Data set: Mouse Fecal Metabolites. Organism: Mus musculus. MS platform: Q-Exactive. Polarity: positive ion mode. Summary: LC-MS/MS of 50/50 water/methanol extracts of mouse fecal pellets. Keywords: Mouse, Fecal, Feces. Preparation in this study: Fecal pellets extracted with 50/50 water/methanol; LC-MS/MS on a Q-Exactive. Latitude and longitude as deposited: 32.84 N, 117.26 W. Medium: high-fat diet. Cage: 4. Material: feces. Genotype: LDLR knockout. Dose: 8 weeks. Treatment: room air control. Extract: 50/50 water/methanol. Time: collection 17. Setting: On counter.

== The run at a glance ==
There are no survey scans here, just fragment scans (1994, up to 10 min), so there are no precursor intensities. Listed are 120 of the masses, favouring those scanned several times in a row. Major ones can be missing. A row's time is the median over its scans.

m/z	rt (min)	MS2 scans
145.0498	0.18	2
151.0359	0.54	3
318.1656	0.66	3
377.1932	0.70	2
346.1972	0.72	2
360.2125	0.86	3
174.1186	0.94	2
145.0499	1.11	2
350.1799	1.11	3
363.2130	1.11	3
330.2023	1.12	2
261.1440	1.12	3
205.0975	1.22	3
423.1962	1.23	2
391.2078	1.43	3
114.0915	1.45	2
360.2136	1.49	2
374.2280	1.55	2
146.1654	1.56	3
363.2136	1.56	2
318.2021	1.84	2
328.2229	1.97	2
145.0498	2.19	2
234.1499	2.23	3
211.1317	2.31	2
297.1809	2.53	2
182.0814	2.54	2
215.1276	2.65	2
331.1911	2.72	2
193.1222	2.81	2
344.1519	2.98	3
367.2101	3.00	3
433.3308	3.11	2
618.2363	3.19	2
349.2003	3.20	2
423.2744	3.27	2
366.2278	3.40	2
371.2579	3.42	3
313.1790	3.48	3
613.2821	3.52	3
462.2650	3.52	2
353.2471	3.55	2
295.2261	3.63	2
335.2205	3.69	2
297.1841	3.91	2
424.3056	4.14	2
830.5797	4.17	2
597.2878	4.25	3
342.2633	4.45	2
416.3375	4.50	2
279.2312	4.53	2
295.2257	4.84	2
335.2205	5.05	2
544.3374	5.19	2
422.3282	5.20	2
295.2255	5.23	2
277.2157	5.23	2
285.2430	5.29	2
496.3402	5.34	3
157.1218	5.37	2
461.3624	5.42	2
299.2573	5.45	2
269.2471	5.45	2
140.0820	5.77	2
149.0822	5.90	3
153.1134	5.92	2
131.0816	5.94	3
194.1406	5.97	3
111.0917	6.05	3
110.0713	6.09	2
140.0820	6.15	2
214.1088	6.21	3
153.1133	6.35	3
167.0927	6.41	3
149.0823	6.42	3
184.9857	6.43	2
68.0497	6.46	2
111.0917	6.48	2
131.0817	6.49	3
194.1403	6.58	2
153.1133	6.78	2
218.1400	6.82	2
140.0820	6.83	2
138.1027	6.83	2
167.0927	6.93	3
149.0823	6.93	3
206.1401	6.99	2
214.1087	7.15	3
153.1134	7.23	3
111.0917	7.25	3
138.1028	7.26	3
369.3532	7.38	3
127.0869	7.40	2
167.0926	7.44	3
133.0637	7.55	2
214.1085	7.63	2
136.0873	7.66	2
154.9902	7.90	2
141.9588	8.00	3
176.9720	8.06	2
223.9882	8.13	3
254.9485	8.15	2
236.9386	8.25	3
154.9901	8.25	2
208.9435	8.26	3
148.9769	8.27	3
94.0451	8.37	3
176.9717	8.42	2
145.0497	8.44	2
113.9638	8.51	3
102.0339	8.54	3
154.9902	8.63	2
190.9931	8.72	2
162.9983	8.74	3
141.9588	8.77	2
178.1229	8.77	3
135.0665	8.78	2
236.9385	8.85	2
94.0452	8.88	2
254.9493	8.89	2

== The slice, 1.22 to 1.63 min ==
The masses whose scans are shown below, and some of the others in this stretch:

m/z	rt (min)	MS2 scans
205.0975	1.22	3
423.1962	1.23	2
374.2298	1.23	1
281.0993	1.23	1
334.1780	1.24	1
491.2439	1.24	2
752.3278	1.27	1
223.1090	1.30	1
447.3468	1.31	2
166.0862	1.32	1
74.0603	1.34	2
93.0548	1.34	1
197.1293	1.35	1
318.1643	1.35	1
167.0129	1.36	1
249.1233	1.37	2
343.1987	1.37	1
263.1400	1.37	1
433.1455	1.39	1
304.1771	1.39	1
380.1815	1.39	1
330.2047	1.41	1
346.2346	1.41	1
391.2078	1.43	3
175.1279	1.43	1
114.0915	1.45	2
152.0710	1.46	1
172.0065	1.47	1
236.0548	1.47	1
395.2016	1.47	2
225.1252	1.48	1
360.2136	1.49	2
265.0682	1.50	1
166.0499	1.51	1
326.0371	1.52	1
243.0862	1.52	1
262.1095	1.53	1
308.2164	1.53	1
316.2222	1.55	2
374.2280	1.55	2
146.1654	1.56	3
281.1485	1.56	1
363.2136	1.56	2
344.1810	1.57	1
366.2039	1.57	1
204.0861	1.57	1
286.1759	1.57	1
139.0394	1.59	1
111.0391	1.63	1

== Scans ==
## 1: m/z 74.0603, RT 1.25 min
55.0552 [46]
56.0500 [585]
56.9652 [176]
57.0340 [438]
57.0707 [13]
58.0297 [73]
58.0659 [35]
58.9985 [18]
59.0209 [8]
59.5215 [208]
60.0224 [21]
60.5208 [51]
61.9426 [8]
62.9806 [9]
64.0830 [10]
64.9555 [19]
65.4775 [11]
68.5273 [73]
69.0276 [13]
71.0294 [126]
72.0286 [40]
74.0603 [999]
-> Likely formula C3H7NO ([M+H]+, ion C3H8NO+). (p = 0.98).
Chance of each structure for C3H7NO [M+H]+: 26% Aminoacetone, CC(=O)CN; 4% Propanamide, CCC(N)=O; 3% 3-Aminopropanal, NCCC=O; 67% something else
Peaks: 56.0500: C3H6N+ loss of H2O; 57.0340: C3H5O+ loss of NH3; 58.0297: C2H4NO+ loss of CH4; 74.0603: C3H8NO+ precursor

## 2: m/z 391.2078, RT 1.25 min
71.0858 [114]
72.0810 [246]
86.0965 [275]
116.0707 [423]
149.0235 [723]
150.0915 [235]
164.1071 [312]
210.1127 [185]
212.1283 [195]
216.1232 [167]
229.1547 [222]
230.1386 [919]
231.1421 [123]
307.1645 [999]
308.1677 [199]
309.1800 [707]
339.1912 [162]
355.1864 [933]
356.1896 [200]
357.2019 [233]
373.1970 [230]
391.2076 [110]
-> Likely formula C17H30N2O8 ([M+H]+, ion C17H31N2O8+). (p = 0.85). Class: Carboxylic acids and derivatives. A better scan would help confirm this.
Peaks: 71.0858: C5H11+; 72.0810: C4H10N+; 86.0965: C5H12N+; 116.0707: C5H10NO2+; 149.0235: C8H5O3+; 150.0915: C9H12NO+; 164.1071: C10H14NO+; 210.1127: C11H16NO3+; 212.1283: C11H18NO3+; 216.1232: C10H18NO4+; 229.1547: C11H21N2O3+; 230.1386: C11H20NO4+; 307.1645: C16H23N2O4+; 309.1800: C16H25N2O4+; 355.1864: C17H27N2O6+ loss of 2 H2O; 373.1970: C17H29N2O7+ loss of H2O; 391.2076: C17H31N2O8+ precursor

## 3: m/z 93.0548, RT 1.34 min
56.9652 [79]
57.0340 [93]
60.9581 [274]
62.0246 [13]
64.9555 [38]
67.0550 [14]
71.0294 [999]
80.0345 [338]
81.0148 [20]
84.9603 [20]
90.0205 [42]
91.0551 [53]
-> Ion formula C3H9O3+; adduct and structure open. Much of the strong signal is not assigned to this ion.

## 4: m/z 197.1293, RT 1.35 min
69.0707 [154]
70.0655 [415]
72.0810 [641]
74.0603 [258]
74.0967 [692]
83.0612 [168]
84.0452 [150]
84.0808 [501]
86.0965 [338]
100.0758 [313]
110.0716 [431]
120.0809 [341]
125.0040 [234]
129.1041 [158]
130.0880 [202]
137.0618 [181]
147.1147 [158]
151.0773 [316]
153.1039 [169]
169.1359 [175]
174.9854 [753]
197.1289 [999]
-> Likely formula C10H16N2O2 ([M+H]+, ion C10H17N2O2+). (p = 0.73).
Peaks: 69.0707: C5H9+; 70.0655: C4H8N+; 72.0810: C4H10N+; 74.0603: C3H8NO+; 74.0967: C4H12N+; 83.0612: C4H7N2+; 84.0452: C4H6NO+; 84.0808: C5H10N+; 86.0965: C5H12N+; 100.0758: C5H10NO+ loss of C5H7NO; 120.0809: C8H10N+ loss of C2H7NO2; 197.1289: C10H17N2O2+ precursor

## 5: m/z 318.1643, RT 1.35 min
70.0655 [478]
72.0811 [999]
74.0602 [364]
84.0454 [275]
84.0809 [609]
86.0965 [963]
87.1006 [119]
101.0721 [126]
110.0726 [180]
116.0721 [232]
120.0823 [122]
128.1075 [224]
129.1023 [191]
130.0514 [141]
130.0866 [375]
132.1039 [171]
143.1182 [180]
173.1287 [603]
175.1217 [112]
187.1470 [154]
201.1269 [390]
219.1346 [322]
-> Likely formula C13H23N3O6 ([M+H]+, ion C13H24N3O6+). A better scan would help confirm this. (p = 0.84).
Peaks: 70.0655: C4H8N+; 72.0811: C4H10N+; 74.0602: C3H8NO+; 84.0454: C4H6NO+; 84.0809: C5H10N+; 86.0965: C5H12N+; 101.0721: C4H9N2O+; 128.1075: C7H14NO+; 129.1023: C6H13N2O+; 130.0866: C6H12NO2+; 143.1182: C7H15N2O+; 173.1287: C8H17N2O2+; 201.1269: C12H15N3+•; 219.1346: C9H19N2O4+ loss of C4H5NO2

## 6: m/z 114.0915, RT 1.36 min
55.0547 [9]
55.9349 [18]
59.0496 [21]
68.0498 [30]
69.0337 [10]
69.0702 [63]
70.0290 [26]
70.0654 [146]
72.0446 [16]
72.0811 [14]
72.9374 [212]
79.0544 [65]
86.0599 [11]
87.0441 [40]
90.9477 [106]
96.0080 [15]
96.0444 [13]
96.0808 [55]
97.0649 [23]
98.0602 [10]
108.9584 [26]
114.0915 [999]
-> Likely formula C6H11NO ([M+H]+, ion C6H12NO+). (p = 0.84).
Chance of each structure: 7% Aminocaproic acid, NCCCCCC(=O)O as [M+H-H2O]+; 4% 2,4,5-trimethyl-2,5-dihydro-1,3-oxazole, CC1=NC(C)OC1C as [M+H]+; 3% 2-[[(1E)-buta-1,3-dienyl]amino]ethanol, C=CC=CNCCO as [M+H]+; 86% something else
Peaks: 55.0547: C4H7+ loss of C2H5NO; 59.0496: C3H7O+ loss of C3H5N; 68.0498: C4H6N+ loss of C2H6O; 69.0337: C4H5O+ loss of C2H7N; 69.0702: C5H9+ loss of CH3NO; 70.0290: C3H4NO+ loss of C3H8; 70.0654: C4H8N+ loss of C2H4O; 72.0446: C3H6NO+ loss of C3H6; 72.0811: C4H10N+ loss of C2H2O; 79.0544: C6H7+ loss of H2O + NH3; 86.0599: C4H8NO+ loss of C2H4; 96.0808: C6H10N+ loss of H2O; 97.0649: C6H9O+ loss of NH3; 98.0602: C5H8NO+ loss of CH4; 114.0915: C6H12NO+ precursor

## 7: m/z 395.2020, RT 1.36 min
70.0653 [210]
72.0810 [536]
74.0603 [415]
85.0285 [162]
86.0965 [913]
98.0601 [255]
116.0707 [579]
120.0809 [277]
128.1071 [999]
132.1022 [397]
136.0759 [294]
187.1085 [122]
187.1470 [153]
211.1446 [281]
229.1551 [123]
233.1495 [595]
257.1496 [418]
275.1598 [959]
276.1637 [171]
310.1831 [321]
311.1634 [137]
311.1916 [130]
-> Tentative composition C16H31N2O9+. (p = 0.64).
Peaks: 70.0653: C4H8N+; 72.0810: C4H10N+; 74.0603: C3H8NO+; 85.0285: C4H5O2+; 86.0965: C5H12N+; 98.0601: C5H8NO+; 116.0707: C5H10NO2+; 120.0809: C8H10N+; 128.1071: C7H14NO+; 132.1022: C6H14NO2+; 136.0759: C8H10NO+; 187.1085: C8H15N2O3+; 187.1470: C14H19+; 211.1446: C11H19N2O2+; 229.1551: C11H21N2O3+; 233.1495: C10H21N2O4+; 257.1496: C12H21N2O4+; 275.1598: C12H23N2O5+

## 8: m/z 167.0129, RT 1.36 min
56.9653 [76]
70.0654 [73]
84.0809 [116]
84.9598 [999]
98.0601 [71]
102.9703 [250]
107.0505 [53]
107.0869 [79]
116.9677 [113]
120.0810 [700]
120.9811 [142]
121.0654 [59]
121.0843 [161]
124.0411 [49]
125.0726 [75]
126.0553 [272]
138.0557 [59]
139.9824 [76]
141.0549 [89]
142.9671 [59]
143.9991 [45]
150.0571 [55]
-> Probably not a sample metabolite as such: calcium adduct ion, CaC5H7N2O2+. A better scan would help confirm this. (p = 0.84)

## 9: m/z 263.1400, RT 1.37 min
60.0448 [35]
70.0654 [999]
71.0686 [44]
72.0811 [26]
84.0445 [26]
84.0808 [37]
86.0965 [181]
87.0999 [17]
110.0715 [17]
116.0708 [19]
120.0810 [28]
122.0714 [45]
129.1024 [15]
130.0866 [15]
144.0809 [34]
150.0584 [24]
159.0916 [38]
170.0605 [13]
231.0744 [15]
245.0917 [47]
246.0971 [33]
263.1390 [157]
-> Likely Prolylyphenylalanine, O=C(O)C(Cc1ccccc1)NC(=O)C1CCCN1 or a close isomer (C14H18N2O3, [M+H]+). (p = 0.79). Class: Carboxylic acids and derivatives.
Peaks: 70.0654: C4H8N+; 86.0965: C5H12N+; 263.1390: C14H19N2O3+ precursor

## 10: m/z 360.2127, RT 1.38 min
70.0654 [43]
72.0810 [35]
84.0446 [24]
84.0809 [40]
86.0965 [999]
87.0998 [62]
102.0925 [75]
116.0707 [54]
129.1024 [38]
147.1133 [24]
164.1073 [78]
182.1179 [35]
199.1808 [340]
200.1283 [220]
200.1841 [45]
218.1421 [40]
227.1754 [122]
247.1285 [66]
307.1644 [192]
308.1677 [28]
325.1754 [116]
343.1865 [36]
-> Tentatively Leu-Leu-Asp, CC(C)CC(N)C(=O)NC(CC(C)C)C(=O)NC(CC(=O)O)C(=O)O or a related isomer (C16H29N3O6, [M+H]+). (p = 0.51).
Chance of each structure for C16H29N3O6 [M+H]+: 30% Leu-Leu-Asp, CC(C)CC(N)C(=O)NC(CC(C)C)C(=O)NC(CC(=O)O)C(=O)O; 7% Leu-Ile-Asp, CCC(C)C(NC(=O)C(N)CC(C)C)C(=O)NC(CC(=O)O)C(=O)O; 5% Ile-Leu-Asp, CCC(C)C(N)C(=O)NC(CC(C)C)C(=O)NC(CC(=O)O)C(=O)O; 5% Ile-Ile-Asp, CCC(C)C(N)C(=O)NC(C(=O)NC(CC(=O)O)C(=O)O)C(C)CC; 53% something else
Peaks: 70.0654: C4H8N+; 86.0965: C5H12N+; 102.0925: C5H12NO+; 116.0707: C5H10NO2+; 164.1073: C10H14NO+; 199.1808: C11H23N2O+; 200.1283: C10H18NO3+; 227.1754: C12H23N2O2+; 247.1285: C10H19N2O5+; 307.1644: C16H23N2O4+ loss of 2 H2O + NH3; 325.1754: C16H25N2O5+ loss of H2O + NH3

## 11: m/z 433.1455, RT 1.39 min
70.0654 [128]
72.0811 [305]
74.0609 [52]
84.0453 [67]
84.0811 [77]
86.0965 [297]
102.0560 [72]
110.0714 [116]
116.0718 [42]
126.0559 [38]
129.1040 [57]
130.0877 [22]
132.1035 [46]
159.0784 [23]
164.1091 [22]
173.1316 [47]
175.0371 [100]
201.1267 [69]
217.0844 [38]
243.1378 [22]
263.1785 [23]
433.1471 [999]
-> Candidate ion formulas, none certain: C21H26ClN4O2S+, score 0.26. Low-mass fragments fit 126.0559 C6H8NO2+, 116.0718 C5H10NO2+, 102.0560 C4H8NO2+, 86.0965 C5H12N+, 84.0811 C5H10N+, 84.0453 C4H6NO+, 74.0609 C3H8NO+, 72.0811 C4H10N+, 70.0654 C4H8N+. Often a marker: 86.0965 (leucine or isoleucine immonium), 84.0811 (lysine or pipecolate immonium), 84.0453 (glutamate or glutamine fragment); isomers are possible.

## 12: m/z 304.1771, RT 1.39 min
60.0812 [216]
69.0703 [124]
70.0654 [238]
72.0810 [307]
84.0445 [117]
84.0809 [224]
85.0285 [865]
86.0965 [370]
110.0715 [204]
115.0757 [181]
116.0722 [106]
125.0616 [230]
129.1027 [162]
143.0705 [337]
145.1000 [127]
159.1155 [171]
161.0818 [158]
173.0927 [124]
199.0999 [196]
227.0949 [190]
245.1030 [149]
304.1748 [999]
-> CAR 7:1;O2, C14H25NO6, [M+H]+; acylcarnitine by its class-specific fragments.
Peaks: 60.0812: C3H10N+; 69.0703: C5H9+; 70.0654: C4H8N+; 72.0810: C4H10N+; 84.0445: C4H6NO+; 84.0809: C5H10N+; 85.0285: C4H5O2+; 86.0965: C5H12N+; 115.0757: C6H11O2+; 143.0705: C7H11O3+; 161.0818: C7H13O4+; 199.0999: C13H13NO+•; 245.1030: C11H17O6+ loss of C3H9N; 304.1748: C14H26NO6+ precursor

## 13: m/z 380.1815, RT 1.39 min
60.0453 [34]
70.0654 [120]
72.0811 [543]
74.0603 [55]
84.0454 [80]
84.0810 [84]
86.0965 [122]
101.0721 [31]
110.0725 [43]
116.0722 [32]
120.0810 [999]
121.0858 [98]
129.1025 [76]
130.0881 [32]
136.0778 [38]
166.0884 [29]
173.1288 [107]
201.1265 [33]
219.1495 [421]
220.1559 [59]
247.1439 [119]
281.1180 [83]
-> Likely Val-Phe-Asp, CC(C)C(N)C(=O)NC(Cc1ccccc1)C(=O)NC(CC(=O)O)C(=O)O or a close isomer (C18H25N3O6, [M+H]+). (p = 0.71). Class: Polypeptides.
Peaks: 70.0654: C4H8N+; 72.0811: C4H10N+; 74.0603: C3H8NO+; 84.0454: C4H6NO+; 84.0810: C5H10N+; 86.0965: C5H12N+; 120.0810: C8H10N+; 129.1025: C6H13N2O+; 173.1288: C8H17N2O2+; 219.1495: C13H19N2O+; 220.1559: C10H22NO4+; 247.1439: C14H19N2O2+

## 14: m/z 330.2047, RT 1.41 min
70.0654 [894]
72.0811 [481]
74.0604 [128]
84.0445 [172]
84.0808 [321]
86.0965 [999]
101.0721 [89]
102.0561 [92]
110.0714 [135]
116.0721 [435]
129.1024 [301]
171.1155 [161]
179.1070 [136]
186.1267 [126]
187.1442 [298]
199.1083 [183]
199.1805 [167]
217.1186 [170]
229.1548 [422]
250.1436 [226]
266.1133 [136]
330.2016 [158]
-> Likely formula C15H27N3O5 ([M+H]+, ion C15H28N3O5+). (p = 0.82).
Peaks: 70.0654: C4H8N+; 72.0811: C4H10N+; 74.0604: C3H8NO+; 84.0445: C4H6NO+; 84.0808: C5H10N+; 86.0965: C5H12N+; 101.0721: C4H9N2O+; 102.0561: C4H8NO2+; 110.0714: C5H8N3+; 129.1024: C6H13N2O+; 179.1070: C11H15O2+; 186.1267: C13H16N+; 187.1442: C9H19N2O2+; 199.1083: C9H15N2O3+; 199.1805: C11H23N2O+; 217.1186: C9H17N2O4+; 229.1548: C11H21N2O3+; 250.1436: C14H20NO3+; 330.2016: C15H28N3O5+ precursor

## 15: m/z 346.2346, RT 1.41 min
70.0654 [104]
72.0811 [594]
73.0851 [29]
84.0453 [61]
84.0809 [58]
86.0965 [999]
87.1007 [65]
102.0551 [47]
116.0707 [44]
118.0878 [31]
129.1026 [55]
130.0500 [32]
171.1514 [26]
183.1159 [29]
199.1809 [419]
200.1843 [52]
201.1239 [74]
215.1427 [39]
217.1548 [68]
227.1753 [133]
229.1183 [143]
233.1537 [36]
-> Tentatively Leu-Leu-Thr, CC(C)CC(N)C(=O)NC(CC(C)C)C(=O)NC(C(=O)O)C(C)O or a related isomer (C16H31N3O5, [M+H]+). (p = 0.50). Class: Polypeptides.
Peaks: 70.0654: C4H8N+; 72.0811: C4H10N+; 84.0453: C4H6NO+; 84.0809: C5H10N+; 86.0965: C5H12N+; 102.0551: C4H8NO2+; 116.0707: C5H10NO2+; 129.1026: C6H13N2O+; 199.1809: C11H23N2O+; 201.1239: C9H17N2O3+; 217.1548: C10H21N2O3+; 227.1753: C12H23N2O2+; 229.1183: C10H17N2O4+

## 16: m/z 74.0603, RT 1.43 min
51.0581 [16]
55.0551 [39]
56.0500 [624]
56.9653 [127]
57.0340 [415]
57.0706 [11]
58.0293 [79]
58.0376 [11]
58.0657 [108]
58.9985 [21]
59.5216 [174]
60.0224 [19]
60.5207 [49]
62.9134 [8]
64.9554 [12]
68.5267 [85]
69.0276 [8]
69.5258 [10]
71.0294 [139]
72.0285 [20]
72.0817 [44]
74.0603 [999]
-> Likely formula C3H7NO ([M+H]+, ion C3H8NO+). (p = 0.97).
Chance of each structure for C3H7NO [M+H]+: 26% Aminoacetone, CC(=O)CN; 4% Propanamide, CCC(N)=O; 3% 3-Aminopropanal, NCCC=O; 67% something else
Peaks: 56.0500: C3H6N+ loss of H2O; 57.0340: C3H5O+ loss of NH3; 58.0293: C2H4NO+ loss of CH4; 74.0603: C3H8NO+ precursor

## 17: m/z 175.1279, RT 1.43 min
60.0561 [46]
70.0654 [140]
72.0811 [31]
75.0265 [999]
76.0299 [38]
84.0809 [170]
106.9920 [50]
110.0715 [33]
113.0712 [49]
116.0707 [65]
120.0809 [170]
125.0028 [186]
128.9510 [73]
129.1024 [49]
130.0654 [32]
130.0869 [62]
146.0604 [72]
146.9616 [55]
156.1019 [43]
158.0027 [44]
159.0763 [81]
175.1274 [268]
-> Tentative composition C8H19N2S+. (p = 0.72).
Peaks: 70.0654: C4H8N+; 75.0265: C3H7S+; 84.0809: C5H10N+ loss of C3H9NS; 175.1274: C8H19N2S+ precursor

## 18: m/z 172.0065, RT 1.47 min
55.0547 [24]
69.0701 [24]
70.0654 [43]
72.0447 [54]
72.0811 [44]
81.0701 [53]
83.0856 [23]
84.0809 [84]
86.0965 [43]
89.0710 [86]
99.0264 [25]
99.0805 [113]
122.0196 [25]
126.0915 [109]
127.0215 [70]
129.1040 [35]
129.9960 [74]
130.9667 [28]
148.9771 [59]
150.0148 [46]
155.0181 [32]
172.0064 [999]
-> Neutral losses: C2H2O to 129.9960.

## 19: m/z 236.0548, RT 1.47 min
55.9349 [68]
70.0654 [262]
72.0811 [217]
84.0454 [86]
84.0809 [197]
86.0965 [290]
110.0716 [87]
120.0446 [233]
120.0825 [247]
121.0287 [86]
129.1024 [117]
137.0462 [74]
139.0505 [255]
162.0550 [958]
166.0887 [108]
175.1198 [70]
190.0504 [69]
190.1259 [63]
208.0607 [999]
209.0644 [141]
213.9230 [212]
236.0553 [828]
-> Ion formula C11H10NO5+; adduct and structure open. (p = 0.90).
Chance of each structure for C11H9NO5 [M+H]+: 4% C=C1Oc2cc(OC)cc(C(=O)O)c2NC1=O; 3% Cc1cc(CC(=O)C(=O)O)cc2oc(=O)[nH]c12; 3% 8-methoxy-3,4-dioxo-1,2-dihydroquinoline-2-carboxylic acid, COc1cccc2c1NC(C(=O)O)C(=O)C2=O; 90% something else
Peaks: 84.0454: C4H6NO+; 120.0446: C7H6NO+; 121.0287: C7H5O2+; 162.0550: C9H8NO2+ loss of C2H2O3; 190.0504: C10H8NO3+ loss of CH2O2; 208.0607: C10H10NO4+ loss of CO; 236.0553: C11H10NO5+ precursor

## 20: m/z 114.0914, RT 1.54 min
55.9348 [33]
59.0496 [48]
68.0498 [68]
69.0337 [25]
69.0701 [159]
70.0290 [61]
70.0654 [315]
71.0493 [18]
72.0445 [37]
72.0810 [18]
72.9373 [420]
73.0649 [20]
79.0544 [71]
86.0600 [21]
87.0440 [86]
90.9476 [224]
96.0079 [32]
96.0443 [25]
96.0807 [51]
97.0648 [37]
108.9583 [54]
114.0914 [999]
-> Likely formula C6H11NO ([M+H]+, ion C6H12NO+).

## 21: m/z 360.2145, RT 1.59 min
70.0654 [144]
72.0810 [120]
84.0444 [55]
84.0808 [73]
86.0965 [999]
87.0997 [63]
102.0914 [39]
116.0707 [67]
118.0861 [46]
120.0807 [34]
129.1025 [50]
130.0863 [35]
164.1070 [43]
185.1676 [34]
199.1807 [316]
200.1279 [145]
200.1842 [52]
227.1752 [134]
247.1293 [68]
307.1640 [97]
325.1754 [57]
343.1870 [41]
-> Tentatively Leu-Leu-Asp, CC(C)CC(N)C(=O)NC(CC(C)C)C(=O)NC(CC(=O)O)C(=O)O or a related isomer (C16H29N3O6, [M+H]+). (p = 0.51).
Chance of each structure for C16H29N3O6 [M+H]+: 30% Leu-Leu-Asp, CC(C)CC(N)C(=O)NC(CC(C)C)C(=O)NC(CC(=O)O)C(=O)O; 7% Leu-Ile-Asp, CCC(C)C(NC(=O)C(N)CC(C)C)C(=O)NC(CC(=O)O)C(=O)O; 5% Ile-Leu-Asp, CCC(C)C(N)C(=O)NC(CC(C)C)C(=O)NC(CC(=O)O)C(=O)O; 5% Ile-Ile-Asp, CCC(C)C(N)C(=O)NC(C(=O)NC(CC(=O)O)C(=O)O)C(C)CC; 53% something else
Peaks: 70.0654: C4H8N+; 72.0810: C4H10N+; 84.0444: C4H6NO+; 84.0808: C5H10N+; 86.0965: C5H12N+; 116.0707: C5H10NO2+; 118.0861: C5H12NO2+; 129.1025: C6H13N2O+; 164.1070: C10H14NO+; 199.1807: C11H23N2O+; 200.1279: C10H18NO3+; 227.1752: C12H23N2O2+; 247.1293: C10H19N2O5+; 307.1640: C16H23N2O4+ loss of 2 H2O + NH3; 325.1754: C16H25N2O5+ loss of H2O + NH3; 343.1870: C16H27N2O6+ loss of NH3

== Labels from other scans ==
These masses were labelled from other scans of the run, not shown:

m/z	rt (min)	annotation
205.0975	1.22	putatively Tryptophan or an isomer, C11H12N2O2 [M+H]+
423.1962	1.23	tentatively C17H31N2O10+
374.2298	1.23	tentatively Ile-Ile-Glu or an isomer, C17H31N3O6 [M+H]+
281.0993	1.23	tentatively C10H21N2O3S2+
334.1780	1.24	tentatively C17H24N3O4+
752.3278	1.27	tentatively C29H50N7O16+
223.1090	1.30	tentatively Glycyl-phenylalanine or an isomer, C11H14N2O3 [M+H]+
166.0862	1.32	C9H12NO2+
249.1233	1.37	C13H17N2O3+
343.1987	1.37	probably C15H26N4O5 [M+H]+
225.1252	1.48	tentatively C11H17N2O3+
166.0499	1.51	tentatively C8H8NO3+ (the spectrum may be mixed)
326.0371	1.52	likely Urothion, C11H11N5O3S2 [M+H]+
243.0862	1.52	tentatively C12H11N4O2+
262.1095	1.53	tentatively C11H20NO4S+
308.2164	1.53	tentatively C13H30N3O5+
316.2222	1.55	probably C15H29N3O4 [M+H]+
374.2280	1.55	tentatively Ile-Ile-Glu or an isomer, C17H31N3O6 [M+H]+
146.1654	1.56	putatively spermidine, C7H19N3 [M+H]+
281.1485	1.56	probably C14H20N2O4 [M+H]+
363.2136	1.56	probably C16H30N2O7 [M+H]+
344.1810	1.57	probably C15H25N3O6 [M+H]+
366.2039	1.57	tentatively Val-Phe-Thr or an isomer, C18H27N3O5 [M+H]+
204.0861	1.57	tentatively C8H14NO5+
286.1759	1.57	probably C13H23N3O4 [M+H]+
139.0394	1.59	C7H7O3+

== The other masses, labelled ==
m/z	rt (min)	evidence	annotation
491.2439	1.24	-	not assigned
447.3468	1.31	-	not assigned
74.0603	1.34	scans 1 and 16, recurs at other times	probably C3H7NO [M+H]+ (perhaps background, or a peak's tail)
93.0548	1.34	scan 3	probably C3H9O3+ (the spectrum may be mixed)
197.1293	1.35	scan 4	probably C10H16N2O2 [M+H]+
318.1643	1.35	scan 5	probably C13H23N3O6 [M+H]+
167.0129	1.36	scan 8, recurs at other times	probably a calcium adduct ion (perhaps background, or a peak's tail)
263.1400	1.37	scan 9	likely Prolylyphenylalanine or an isomer, C14H18N2O3 [M+H]+
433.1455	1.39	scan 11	not assigned
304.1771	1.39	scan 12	CAR 7:1;O2, C14H25NO6 [M+H]+
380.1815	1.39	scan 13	likely Val-Phe-Asp or an isomer, C18H25N3O6 [M+H]+
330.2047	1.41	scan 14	probably C15H27N3O5 [M+H]+
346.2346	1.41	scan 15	tentatively Leu-Leu-Thr or an isomer, C16H31N3O5 [M+H]+
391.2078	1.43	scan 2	probably C17H30N2O8 [M+H]+
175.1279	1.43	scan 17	tentatively C8H19N2S+
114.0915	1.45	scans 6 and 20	probably C6H11NO [M+H]+
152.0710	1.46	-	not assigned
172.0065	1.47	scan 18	not assigned
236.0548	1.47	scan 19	C11H10NO5+
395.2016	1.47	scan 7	tentatively C16H31N2O9+
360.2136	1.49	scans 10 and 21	tentatively Leu-Leu-Asp or an isomer, C16H29N3O6 [M+H]+
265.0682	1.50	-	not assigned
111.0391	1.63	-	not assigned